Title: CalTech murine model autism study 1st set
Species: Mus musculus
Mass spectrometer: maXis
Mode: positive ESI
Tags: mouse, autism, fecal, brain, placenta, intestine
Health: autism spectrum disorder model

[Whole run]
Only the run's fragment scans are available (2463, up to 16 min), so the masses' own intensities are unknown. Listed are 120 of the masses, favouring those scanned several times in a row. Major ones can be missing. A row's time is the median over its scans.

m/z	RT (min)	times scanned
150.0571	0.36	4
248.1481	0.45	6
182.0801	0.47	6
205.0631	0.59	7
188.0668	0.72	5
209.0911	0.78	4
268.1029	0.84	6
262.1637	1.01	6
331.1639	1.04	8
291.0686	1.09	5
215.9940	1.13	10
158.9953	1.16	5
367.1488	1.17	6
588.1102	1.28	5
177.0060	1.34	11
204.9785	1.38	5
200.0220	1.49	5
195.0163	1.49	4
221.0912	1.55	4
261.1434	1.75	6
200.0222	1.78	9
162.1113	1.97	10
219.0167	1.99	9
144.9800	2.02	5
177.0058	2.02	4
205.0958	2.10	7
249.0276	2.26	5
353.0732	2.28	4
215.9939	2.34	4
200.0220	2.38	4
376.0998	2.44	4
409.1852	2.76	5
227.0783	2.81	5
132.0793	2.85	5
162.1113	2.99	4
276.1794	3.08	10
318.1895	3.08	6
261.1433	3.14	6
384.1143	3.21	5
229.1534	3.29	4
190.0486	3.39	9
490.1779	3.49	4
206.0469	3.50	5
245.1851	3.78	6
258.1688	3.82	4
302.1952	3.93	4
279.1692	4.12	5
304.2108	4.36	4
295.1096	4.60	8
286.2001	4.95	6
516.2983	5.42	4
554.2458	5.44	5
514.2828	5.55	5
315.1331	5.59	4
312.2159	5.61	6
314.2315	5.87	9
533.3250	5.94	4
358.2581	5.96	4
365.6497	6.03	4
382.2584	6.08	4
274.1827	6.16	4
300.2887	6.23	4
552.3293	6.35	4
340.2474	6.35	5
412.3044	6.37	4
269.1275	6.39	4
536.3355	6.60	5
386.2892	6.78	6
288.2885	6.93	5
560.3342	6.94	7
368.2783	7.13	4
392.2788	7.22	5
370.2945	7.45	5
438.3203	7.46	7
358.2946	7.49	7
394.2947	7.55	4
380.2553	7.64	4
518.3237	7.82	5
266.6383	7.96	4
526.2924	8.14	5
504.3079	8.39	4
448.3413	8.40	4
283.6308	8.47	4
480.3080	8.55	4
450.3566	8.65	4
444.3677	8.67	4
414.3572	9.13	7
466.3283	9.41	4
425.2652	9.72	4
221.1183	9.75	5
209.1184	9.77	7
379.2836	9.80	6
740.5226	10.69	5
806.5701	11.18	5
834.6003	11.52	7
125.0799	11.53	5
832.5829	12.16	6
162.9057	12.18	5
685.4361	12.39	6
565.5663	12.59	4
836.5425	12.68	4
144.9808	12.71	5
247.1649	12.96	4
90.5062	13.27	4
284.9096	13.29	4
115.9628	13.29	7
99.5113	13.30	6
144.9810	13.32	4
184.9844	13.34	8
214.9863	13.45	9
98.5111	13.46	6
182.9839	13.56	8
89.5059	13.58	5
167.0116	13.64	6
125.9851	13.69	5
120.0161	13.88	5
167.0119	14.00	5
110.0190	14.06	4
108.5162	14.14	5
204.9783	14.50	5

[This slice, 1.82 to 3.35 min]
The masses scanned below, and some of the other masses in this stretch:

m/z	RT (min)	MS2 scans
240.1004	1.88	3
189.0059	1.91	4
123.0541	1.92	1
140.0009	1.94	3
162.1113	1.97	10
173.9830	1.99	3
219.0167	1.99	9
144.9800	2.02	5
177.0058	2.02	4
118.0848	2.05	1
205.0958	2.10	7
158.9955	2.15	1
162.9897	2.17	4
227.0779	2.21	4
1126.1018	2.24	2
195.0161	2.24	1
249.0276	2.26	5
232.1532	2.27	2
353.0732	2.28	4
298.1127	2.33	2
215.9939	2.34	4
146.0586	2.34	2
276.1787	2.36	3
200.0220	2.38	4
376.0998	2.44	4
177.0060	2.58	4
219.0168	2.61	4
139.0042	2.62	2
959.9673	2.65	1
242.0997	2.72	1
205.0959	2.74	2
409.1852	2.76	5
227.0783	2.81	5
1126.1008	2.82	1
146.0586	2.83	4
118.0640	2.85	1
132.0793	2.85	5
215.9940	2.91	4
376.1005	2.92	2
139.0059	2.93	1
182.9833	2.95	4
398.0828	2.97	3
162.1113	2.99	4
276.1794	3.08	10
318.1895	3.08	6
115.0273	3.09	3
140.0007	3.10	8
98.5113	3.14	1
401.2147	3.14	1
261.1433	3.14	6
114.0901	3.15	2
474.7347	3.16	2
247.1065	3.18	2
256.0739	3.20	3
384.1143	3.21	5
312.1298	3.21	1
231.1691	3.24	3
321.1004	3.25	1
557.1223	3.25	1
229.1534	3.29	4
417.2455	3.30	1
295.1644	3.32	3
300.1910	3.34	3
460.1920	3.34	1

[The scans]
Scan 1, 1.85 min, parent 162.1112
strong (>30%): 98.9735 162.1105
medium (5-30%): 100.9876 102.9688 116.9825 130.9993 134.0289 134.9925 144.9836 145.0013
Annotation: Likely inorganic or metal-containing ion. A better scan would help confirm this. (p = 0.78)

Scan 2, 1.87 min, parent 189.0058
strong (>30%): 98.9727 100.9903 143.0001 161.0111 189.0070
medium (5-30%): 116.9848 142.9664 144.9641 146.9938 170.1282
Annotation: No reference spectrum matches. Ranked ion formulas (unconfirmed): C6H6ClN2O3+, score 0.57. Top candidate: [M+H]+ of C6H5ClN2O3. Assuming C6H6ClN2O3+: fragment formulas: 161.0111 C5H6ClN2O2+, 146.9938 C4H4ClN2O2+, 143.0001 C5H4ClN2O+, 116.9848 C3H2ClN2O+, 100.9903 C3H2ClN2+, 98.9727 C3ClN2+. Losses from the precursor: CO to 161.0111, C2H2O to 146.9938, CH2O2 to 143.0001.

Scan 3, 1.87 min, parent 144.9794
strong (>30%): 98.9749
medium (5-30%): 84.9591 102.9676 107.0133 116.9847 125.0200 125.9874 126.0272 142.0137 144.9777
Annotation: Likely inorganic or metal-containing ion. (p = 0.80)

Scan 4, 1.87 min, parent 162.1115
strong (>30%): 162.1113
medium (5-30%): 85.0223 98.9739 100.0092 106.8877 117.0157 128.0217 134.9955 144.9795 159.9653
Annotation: Likely inorganic or metal-containing ion. A better scan would help confirm this. (p = 0.77)

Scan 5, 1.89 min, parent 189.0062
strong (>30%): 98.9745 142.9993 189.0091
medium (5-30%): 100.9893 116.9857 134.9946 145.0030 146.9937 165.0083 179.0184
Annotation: Ion formula probably C6H6ClN2O3+. A better scan would help confirm this. (p = 0.73).
Assigned peaks:
- 98.9745: C3ClN2+ (C3H6O3 lost)
- 100.9893: C3H2ClN2+ (C3H4O3 lost)
- 134.9946: C3H4ClN2O2+ (C3H2O lost)
- 142.9993: C5H4ClN2O+ (CH2O2 lost)
- 146.9937: C4H4ClN2O2+ (C2H2O lost)

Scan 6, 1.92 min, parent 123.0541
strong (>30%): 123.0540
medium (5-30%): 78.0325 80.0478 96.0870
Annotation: Likely formula C6H6N2O ([M+H]+, ion C6H7N2O+). (p = 0.92).
Assigned peaks:
- 78.0325: C5H4N+ (CH3NO lost)
- 80.0478: C5H6N+ (HNCO lost)
- 123.0540: precursor
Ranked candidates for C6H6N2O [M+H]+:
- Nicotinamide, NC(=O)c1cccnc1 (0.48)
- Picolinamide, NC(=O)c1ccccn1 (0.10)
- 2H-pyrrolo[1,2-e][1,2,5]oxadiazine, C1=Cn2cccc2ON1 (0.07)
- something else (0.35)

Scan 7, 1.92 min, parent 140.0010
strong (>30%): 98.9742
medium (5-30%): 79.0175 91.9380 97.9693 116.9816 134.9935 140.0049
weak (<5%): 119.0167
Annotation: Likely inorganic or metal-containing ion. (p = 0.80)

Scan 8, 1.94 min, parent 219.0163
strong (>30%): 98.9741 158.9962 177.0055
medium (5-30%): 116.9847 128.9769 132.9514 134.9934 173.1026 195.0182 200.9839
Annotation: Likely metal adduct ion. (p = 0.79)

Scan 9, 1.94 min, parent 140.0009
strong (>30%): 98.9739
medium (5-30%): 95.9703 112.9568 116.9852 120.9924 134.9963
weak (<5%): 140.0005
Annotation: Likely inorganic or metal-containing ion. (p = 0.80)

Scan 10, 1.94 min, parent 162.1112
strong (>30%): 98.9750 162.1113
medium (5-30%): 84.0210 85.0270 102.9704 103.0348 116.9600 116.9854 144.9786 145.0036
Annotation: Likely inorganic or metal-containing ion. A better scan would help confirm this. (p = 0.76)

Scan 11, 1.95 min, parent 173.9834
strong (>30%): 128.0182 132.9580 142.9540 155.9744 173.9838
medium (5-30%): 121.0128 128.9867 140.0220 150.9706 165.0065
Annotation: Likely inorganic or metal-containing ion. (p = 0.80)

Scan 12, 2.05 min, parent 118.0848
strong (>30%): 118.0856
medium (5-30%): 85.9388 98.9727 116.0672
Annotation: Ion formula probably C5H12NO2+. A better scan would help confirm this.

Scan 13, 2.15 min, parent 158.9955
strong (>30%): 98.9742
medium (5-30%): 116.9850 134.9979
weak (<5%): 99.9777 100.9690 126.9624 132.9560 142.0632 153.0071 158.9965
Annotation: Likely inorganic or metal-containing ion. (p = 0.80)

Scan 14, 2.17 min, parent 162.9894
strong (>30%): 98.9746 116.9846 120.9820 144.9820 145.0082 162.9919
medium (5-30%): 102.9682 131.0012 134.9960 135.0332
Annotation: Likely inorganic or metal-containing ion. (p = 0.80)

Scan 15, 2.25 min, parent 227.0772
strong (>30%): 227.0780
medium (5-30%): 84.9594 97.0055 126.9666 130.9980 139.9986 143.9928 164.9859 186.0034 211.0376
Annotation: Ion formula probably C11H12N2NaO2+. This ion alone may not settle the call.

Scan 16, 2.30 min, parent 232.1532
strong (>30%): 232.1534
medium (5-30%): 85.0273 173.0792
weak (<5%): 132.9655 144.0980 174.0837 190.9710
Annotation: The ion is C11H22NO4+. (p = 1.00). Likely class: Fatty Acyls.
Assigned peaks:
- 85.0273: C4H5O2+ (C7H17NO2 lost)
- 173.0792: C8H13O4+ (C3H9N lost)
- 232.1534: precursor

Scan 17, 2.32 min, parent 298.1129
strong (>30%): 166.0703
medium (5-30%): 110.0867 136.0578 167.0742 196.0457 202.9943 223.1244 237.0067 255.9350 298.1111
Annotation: The ion is C11H16N5O5+. A better scan would help confirm this. (p = 0.91).
Assigned peaks:
- 196.0457: C6H6N5O3+ (C5H10O2 lost)
- 298.1111: precursor

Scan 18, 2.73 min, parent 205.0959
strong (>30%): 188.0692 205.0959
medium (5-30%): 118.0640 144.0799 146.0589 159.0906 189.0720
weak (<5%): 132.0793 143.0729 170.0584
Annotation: Neutral formula C11H12N2O2 ([M+H]+); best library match Tryptophan, SMILES c1[nH]c2ccccc2c1CC(N)C(=O)O. Alternative with the same formula: O=C(O)CNCc1c[nH]c2ccccc12.
Assigned peaks:
- 118.0640: C8H8N+ (C3H5NO2 lost)
- 132.0793: C9H10N+ (C2H3NO2 lost)
- 144.0799: C10H10N+ (CH3NO2 lost)
- 146.0589: C9H8NO+ (C2H5NO lost)
- 159.0906: C10H11N2+ (CH2O2 lost)
- 170.0584: C11H8NO+ (H2O + NH3 lost)
- 188.0692: C11H10NO2+ (NH3 lost)
- 205.0959: precursor

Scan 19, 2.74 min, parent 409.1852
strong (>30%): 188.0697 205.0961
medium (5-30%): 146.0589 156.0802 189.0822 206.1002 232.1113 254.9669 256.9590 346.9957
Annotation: Elutes with scan 18, and the two masses fit one molecule, C11H12N2O2, as [M+H]+ there and [2M+H]+ here. That would make the ion C22H25N4O4+.
Assigned peaks:
- 146.0589: C9H8NO+
- 156.0802: C11H10N+
- 188.0697: C11H10NO2+
- 205.0961: C11H13N2O2+
- 232.1113: C17H14N+ (C5H11N3O4 lost)

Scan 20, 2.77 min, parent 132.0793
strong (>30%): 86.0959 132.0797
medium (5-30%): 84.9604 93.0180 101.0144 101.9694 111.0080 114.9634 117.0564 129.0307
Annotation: The ion is C9H10N+. A better scan would help confirm this.

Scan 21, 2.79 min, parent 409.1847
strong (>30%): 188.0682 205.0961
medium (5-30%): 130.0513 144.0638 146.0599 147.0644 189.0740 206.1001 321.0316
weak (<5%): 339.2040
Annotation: Comes out with scan 18, and the two masses fit one molecule, C11H12N2O2, as [M+H]+ there and [2M+H]+ here. That would make the ion C22H25N4O4+.
Assigned peaks:
- 144.0638: C6H10NO3+
- 146.0599: C9H8NO+
- 188.0682: C11H10NO2+
- 205.0961: C11H13N2O2+

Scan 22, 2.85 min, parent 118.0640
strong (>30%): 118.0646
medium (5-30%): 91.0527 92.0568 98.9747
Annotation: Ion formula probably C8H8N+.

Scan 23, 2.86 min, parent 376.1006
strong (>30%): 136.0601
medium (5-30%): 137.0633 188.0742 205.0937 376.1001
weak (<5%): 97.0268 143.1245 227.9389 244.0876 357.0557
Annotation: Likely formula C12H18N5O7P ([M+H]+, ion C12H19N5O7P+). (p = 0.92). Likely class: Purine nucleotides.
Assigned peaks:
- 97.0268: C5H5O2+
- 376.1001: precursor
Ranked candidates for C12H18N5O7P [M+H]+:
- CCOP(=O)(O)OCC1OC(n2cnc3c(N)ncnc32)C(O)C1O (0.26)
- something else (0.74)

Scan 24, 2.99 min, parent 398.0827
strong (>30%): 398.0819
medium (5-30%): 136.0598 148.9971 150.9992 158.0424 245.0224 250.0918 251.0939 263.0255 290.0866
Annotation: Elutes with scan 23, and together they fit one molecule, C12H18N5O7P, as [M+H]+ there and [M+Na]+ here. The ion is then C12H18N5NaO7P+.

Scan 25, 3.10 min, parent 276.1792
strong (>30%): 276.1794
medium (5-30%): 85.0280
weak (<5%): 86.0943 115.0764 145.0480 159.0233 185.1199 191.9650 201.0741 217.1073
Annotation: Level 3: CAR 6:0;O | C13H25NO5 | [M+H]+.
Assigned peaks:
- 85.0280: C4H5O2+ (C9H21NO3 lost)
- 86.0943: C5H12N+ (C8H14O5 lost)
- 145.0480: C6H9O4+ (C7H17NO lost)
- 217.1073: C10H17O5+ (C3H9N lost)
- 276.1794: precursor

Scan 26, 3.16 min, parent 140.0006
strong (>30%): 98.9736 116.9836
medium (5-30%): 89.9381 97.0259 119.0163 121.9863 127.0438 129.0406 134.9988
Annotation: Likely inorganic or metal-containing ion. (p = 0.80)

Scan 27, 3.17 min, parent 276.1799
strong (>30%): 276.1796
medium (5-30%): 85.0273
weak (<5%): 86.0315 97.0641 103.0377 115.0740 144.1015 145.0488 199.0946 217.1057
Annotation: Lipid: CAR 6:0;O (C13H25NO5, [M+H]+).
Assigned peaks:
- 85.0273: C4H5O2+ (C9H21NO3 lost)
- 97.0641: C6H9O+ (C7H17NO4 lost)
- 103.0377: C4H7O3+ (C9H19NO2 lost)
- 115.0740: C6H11O2+ (C7H15NO3 lost)
- 144.1015: C7H14NO2+ (C6H12O3 lost)
- 145.0488: C6H9O4+ (C7H17NO lost)
- 199.0946: C10H15O4+
- 217.1057: C10H17O5+ (C3H9N lost)
- 276.1796: precursor

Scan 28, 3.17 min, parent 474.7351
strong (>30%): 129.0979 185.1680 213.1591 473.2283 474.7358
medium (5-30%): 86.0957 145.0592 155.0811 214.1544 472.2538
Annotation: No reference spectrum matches. Formula: undetermined. Fragments with one fitting formula: 86.0957 C5H12N+.

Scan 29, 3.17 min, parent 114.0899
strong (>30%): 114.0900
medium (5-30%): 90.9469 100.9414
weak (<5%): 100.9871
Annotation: Ion formula probably C6H12NO+. A better scan would help confirm this.

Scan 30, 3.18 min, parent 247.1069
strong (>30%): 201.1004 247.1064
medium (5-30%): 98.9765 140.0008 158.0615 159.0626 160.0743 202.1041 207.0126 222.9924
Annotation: Likely formula C13H14N2O3 ([M+H]+, ion C13H15N2O3+).

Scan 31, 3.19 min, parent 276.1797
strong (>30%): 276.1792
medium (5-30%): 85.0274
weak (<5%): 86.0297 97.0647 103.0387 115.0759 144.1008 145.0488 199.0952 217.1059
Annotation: Fragments are those of a acylcarnitine. Mass fits CAR 6:0;O, C13H25NO5, as [M+H]+.
Assigned peaks:
- 85.0274: C4H5O2+ (C9H21NO3 lost)
- 97.0647: C6H9O+ (C7H17NO4 lost)
- 103.0387: C4H7O3+ (C9H19NO2 lost)
- 115.0759: C6H11O2+ (C7H15NO3 lost)
- 144.1008: C7H14NO2+ (C6H12O3 lost)
- 145.0488: C6H9O4+ (C7H17NO lost)
- 199.0952: C10H15O4+
- 217.1059: C10H17O5+ (C3H9N lost)
- 276.1792: precursor

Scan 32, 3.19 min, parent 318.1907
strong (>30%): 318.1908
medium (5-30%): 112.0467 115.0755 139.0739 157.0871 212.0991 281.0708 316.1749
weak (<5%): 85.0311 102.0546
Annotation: Ion formula probably C15H28NO6+. The call may need more than this one scan.

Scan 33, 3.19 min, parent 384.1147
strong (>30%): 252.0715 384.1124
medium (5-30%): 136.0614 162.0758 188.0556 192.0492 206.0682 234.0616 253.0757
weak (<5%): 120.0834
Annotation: C14H17N5O8, [M+H]+: S-N6-succinyladenosine or an isomer (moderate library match). O=C(O)CC(Nc1ncnc2c1ncn2C1OC(CO)C(O)C1O)C(=O)O.
Assigned peaks:
- 136.0614: C5H6N5+
- 206.0682: C13H8N3+
- 252.0715: C9H10N5O4+ (C5H8O4 lost)
- 384.1124: precursor

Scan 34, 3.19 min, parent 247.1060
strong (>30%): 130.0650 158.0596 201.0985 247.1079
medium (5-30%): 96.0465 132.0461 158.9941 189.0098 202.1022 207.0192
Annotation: Likely formula C13H14N2O3 ([M+H]+, ion C13H15N2O3+).

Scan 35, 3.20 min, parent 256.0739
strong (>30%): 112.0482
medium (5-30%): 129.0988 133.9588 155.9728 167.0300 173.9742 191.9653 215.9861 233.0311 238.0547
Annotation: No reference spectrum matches. Formula: undetermined. Fragments with one fitting formula: 112.0482 C4H6N3O+.

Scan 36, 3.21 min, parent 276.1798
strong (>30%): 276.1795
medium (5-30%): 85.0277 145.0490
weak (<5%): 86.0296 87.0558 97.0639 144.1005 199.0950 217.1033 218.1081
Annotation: [M+H]+ of CAR 6:0;O, C13H25NO5 (rule-based lipid annotation).
Assigned peaks:
- 85.0277: C4H5O2+ (C9H21NO3 lost)
- 97.0639: C6H9O+ (C7H17NO4 lost)
- 144.1005: C7H14NO2+ (C6H12O3 lost)
- 145.0490: C6H9O4+ (C7H17NO lost)
- 199.0950: C10H15O4+
- 217.1033: C10H17O5+ (C3H9N lost)
- 276.1795: precursor

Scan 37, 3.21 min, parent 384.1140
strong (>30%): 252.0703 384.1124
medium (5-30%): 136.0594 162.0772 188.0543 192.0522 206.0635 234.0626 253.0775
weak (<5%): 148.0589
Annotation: Putatively S-N6-succinyladenosine (C14H17N5O8, [M+H]+): O=C(O)CC(Nc1ncnc2c1ncn2C1OC(CO)C(O)C1O)C(=O)O. Class: Nucleosides, nucleotides, and analogues > Purine nucleosides.
Assigned peaks:
- 148.0589: C5H10NO4+
- 162.0772: C7H8N5+
- 206.0635: C7H12NO6+ (C7H6N4O2 lost)
- 252.0703: C9H10N5O4+ (C5H8O4 lost)
- 384.1124: precursor

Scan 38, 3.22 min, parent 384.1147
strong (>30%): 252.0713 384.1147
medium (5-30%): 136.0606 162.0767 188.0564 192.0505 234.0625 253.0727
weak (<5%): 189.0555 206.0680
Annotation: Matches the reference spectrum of S-N6-succinyladenosine. Formula C14H17N5O8, ion [M+H]+, structure O=C(O)CC(Nc1ncnc2c1ncn2C1OC(CO)C(O)C1O)C(=O)O.
Assigned peaks:
- 162.0767: C7H8N5+
- 206.0680: C13H8N3+
- 252.0713: C9H10N5O4+ (C5H8O4 lost)
- 384.1147: precursor

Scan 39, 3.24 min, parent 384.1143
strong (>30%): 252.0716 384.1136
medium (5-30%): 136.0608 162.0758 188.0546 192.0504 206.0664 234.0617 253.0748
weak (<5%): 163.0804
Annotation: [M+H]+ of S-N6-succinyladenosine (C14H17N5O8); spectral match. O=C(O)CC(Nc1ncnc2c1ncn2C1OC(CO)C(O)C1O)C(=O)O.
Assigned peaks:
- 206.0664: C8H8N5O2+ (C6H10O6 lost)
- 252.0716: C9H10N5O4+ (C5H8O4 lost)
- 384.1136: precursor

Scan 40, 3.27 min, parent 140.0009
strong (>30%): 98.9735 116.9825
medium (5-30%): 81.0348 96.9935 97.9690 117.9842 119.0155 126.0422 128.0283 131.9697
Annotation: The ion is C2H6NO4S+. A better scan would help confirm this.

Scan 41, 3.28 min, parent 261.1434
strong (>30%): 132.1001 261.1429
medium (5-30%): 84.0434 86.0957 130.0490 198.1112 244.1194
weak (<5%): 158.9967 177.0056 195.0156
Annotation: [M+H]+ of C11H20N2O5; a weak lead is 2-[[(4S)-4-amino-4-carboxybutanoyl]amino]hexanoic acid, CCCCC(NC(=O)CCC(N)C(=O)O)C(=O)O or something close to it. (p = 0.51). Likely class: Carboxylic acids and derivatives.
Assigned peaks:
- 84.0434: C4H6NO+ (C7H15NO4 lost)
- 86.0957: C5H12N+ (C6H9NO5 lost)
- 130.0490: C5H8NO3+ (C6H13NO2 lost)
- 132.1001: C6H14NO2+ (C5H7NO3 lost)
- 198.1112: C10H16NO3+ (CH5NO2 lost)
- 261.1429: precursor

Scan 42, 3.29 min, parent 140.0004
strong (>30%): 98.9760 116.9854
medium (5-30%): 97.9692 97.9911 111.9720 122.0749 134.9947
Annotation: Likely inorganic or metal-containing ion. (p = 0.80)

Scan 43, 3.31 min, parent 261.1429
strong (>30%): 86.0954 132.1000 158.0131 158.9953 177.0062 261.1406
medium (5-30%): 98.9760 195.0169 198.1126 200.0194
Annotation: The ion is C11H21N2O5+. A better scan would help confirm this.

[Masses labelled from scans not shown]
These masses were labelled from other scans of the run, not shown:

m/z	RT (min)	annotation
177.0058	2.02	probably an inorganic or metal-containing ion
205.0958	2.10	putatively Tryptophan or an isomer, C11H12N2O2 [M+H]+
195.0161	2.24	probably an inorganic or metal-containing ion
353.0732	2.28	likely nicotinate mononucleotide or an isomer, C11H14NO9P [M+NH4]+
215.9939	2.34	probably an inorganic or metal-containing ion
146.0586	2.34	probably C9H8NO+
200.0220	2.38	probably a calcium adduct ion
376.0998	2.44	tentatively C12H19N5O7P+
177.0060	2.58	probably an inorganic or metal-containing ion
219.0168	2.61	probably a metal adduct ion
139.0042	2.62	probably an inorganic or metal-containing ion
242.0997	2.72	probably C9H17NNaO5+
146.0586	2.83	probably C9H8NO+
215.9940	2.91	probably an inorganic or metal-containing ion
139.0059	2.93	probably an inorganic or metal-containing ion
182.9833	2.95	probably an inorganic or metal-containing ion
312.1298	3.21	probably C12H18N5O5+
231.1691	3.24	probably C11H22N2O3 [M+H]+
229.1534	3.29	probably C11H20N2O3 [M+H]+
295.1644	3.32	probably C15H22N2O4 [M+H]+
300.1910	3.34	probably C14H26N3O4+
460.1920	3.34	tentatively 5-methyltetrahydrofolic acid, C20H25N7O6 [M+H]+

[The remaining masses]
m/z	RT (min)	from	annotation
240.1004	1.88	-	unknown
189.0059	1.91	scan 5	tentatively C6H6ClN2O3+
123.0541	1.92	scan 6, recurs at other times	probably C6H6N2O [M+H]+ (perhaps background, or a peak's tail)
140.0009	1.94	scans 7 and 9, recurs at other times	probably an inorganic or metal-containing ion (perhaps background, or a peak's tail)
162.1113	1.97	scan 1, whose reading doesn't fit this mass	unknown
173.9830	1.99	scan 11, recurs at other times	probably an inorganic or metal-containing ion (perhaps background, or a peak's tail)
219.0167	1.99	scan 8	probably a metal adduct ion
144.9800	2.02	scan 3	probably an inorganic or metal-containing ion
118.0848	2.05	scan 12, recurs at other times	tentatively C5H12NO2+ (perhaps background, or a peak's tail)
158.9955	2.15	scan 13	probably an inorganic or metal-containing ion
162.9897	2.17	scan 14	probably an inorganic or metal-containing ion
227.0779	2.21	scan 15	tentatively C11H12N2NaO2+
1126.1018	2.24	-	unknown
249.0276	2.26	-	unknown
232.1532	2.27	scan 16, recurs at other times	C11H22NO4+ (perhaps background, or a peak's tail)
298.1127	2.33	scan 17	probably C11H16N5O5+
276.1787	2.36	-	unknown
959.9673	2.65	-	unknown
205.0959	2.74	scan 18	putatively Tryptophan or an isomer, C11H12N2O2 [M+H]+
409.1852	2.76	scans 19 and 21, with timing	probably [2M+H]+ of the molecule that gives 205.0959 (putatively Tryptophan or an isomer)
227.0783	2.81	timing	probably [M+Na]+ of the molecule that gives 205.0959 (putatively Tryptophan or an isomer)
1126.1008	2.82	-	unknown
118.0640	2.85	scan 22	tentatively C8H8N+
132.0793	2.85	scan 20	probably C9H10N+
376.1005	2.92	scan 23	probably C12H18N5O7P [M+H]+
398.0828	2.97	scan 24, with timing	probably [M+Na]+ of the molecule that gives 376.1005 (C12H18N5O7P)
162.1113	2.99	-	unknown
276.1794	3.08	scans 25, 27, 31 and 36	CAR 6:0;O, C13H25NO5 [M+H]+
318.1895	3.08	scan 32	tentatively C15H28NO6+
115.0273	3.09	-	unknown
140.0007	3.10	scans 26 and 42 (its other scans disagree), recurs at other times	probably an inorganic or metal-containing ion (perhaps background, or a peak's tail)
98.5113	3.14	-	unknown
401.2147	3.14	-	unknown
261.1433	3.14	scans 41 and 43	tentatively 2-[[(4S)-4-amino-4-carboxybutanoyl]amino]hexanoic acid or an isomer, C11H20N2O5 [M+H]+
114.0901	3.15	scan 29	tentatively C6H12NO+
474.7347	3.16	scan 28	unknown
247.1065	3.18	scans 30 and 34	probably C13H14N2O3 [M+H]+
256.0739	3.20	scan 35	unknown
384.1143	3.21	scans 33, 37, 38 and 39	putatively S-N6-succinyladenosine, C14H17N5O8 [M+H]+
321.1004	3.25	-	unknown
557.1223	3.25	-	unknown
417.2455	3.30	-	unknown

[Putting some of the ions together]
- At 2.74 min, 3 masses probably come from one molecule, putatively Tryptophan or an isomer (C11H12N2O2): 205.0959 [M+H]+, 227.0783 [M+Na]+ and 409.1852 [2M+H]+.
- At 2.92 min, 2 masses probably come from one molecule, C12H18N5O7P: 376.1005 [M+H]+ and 398.0828 [M+Na]+.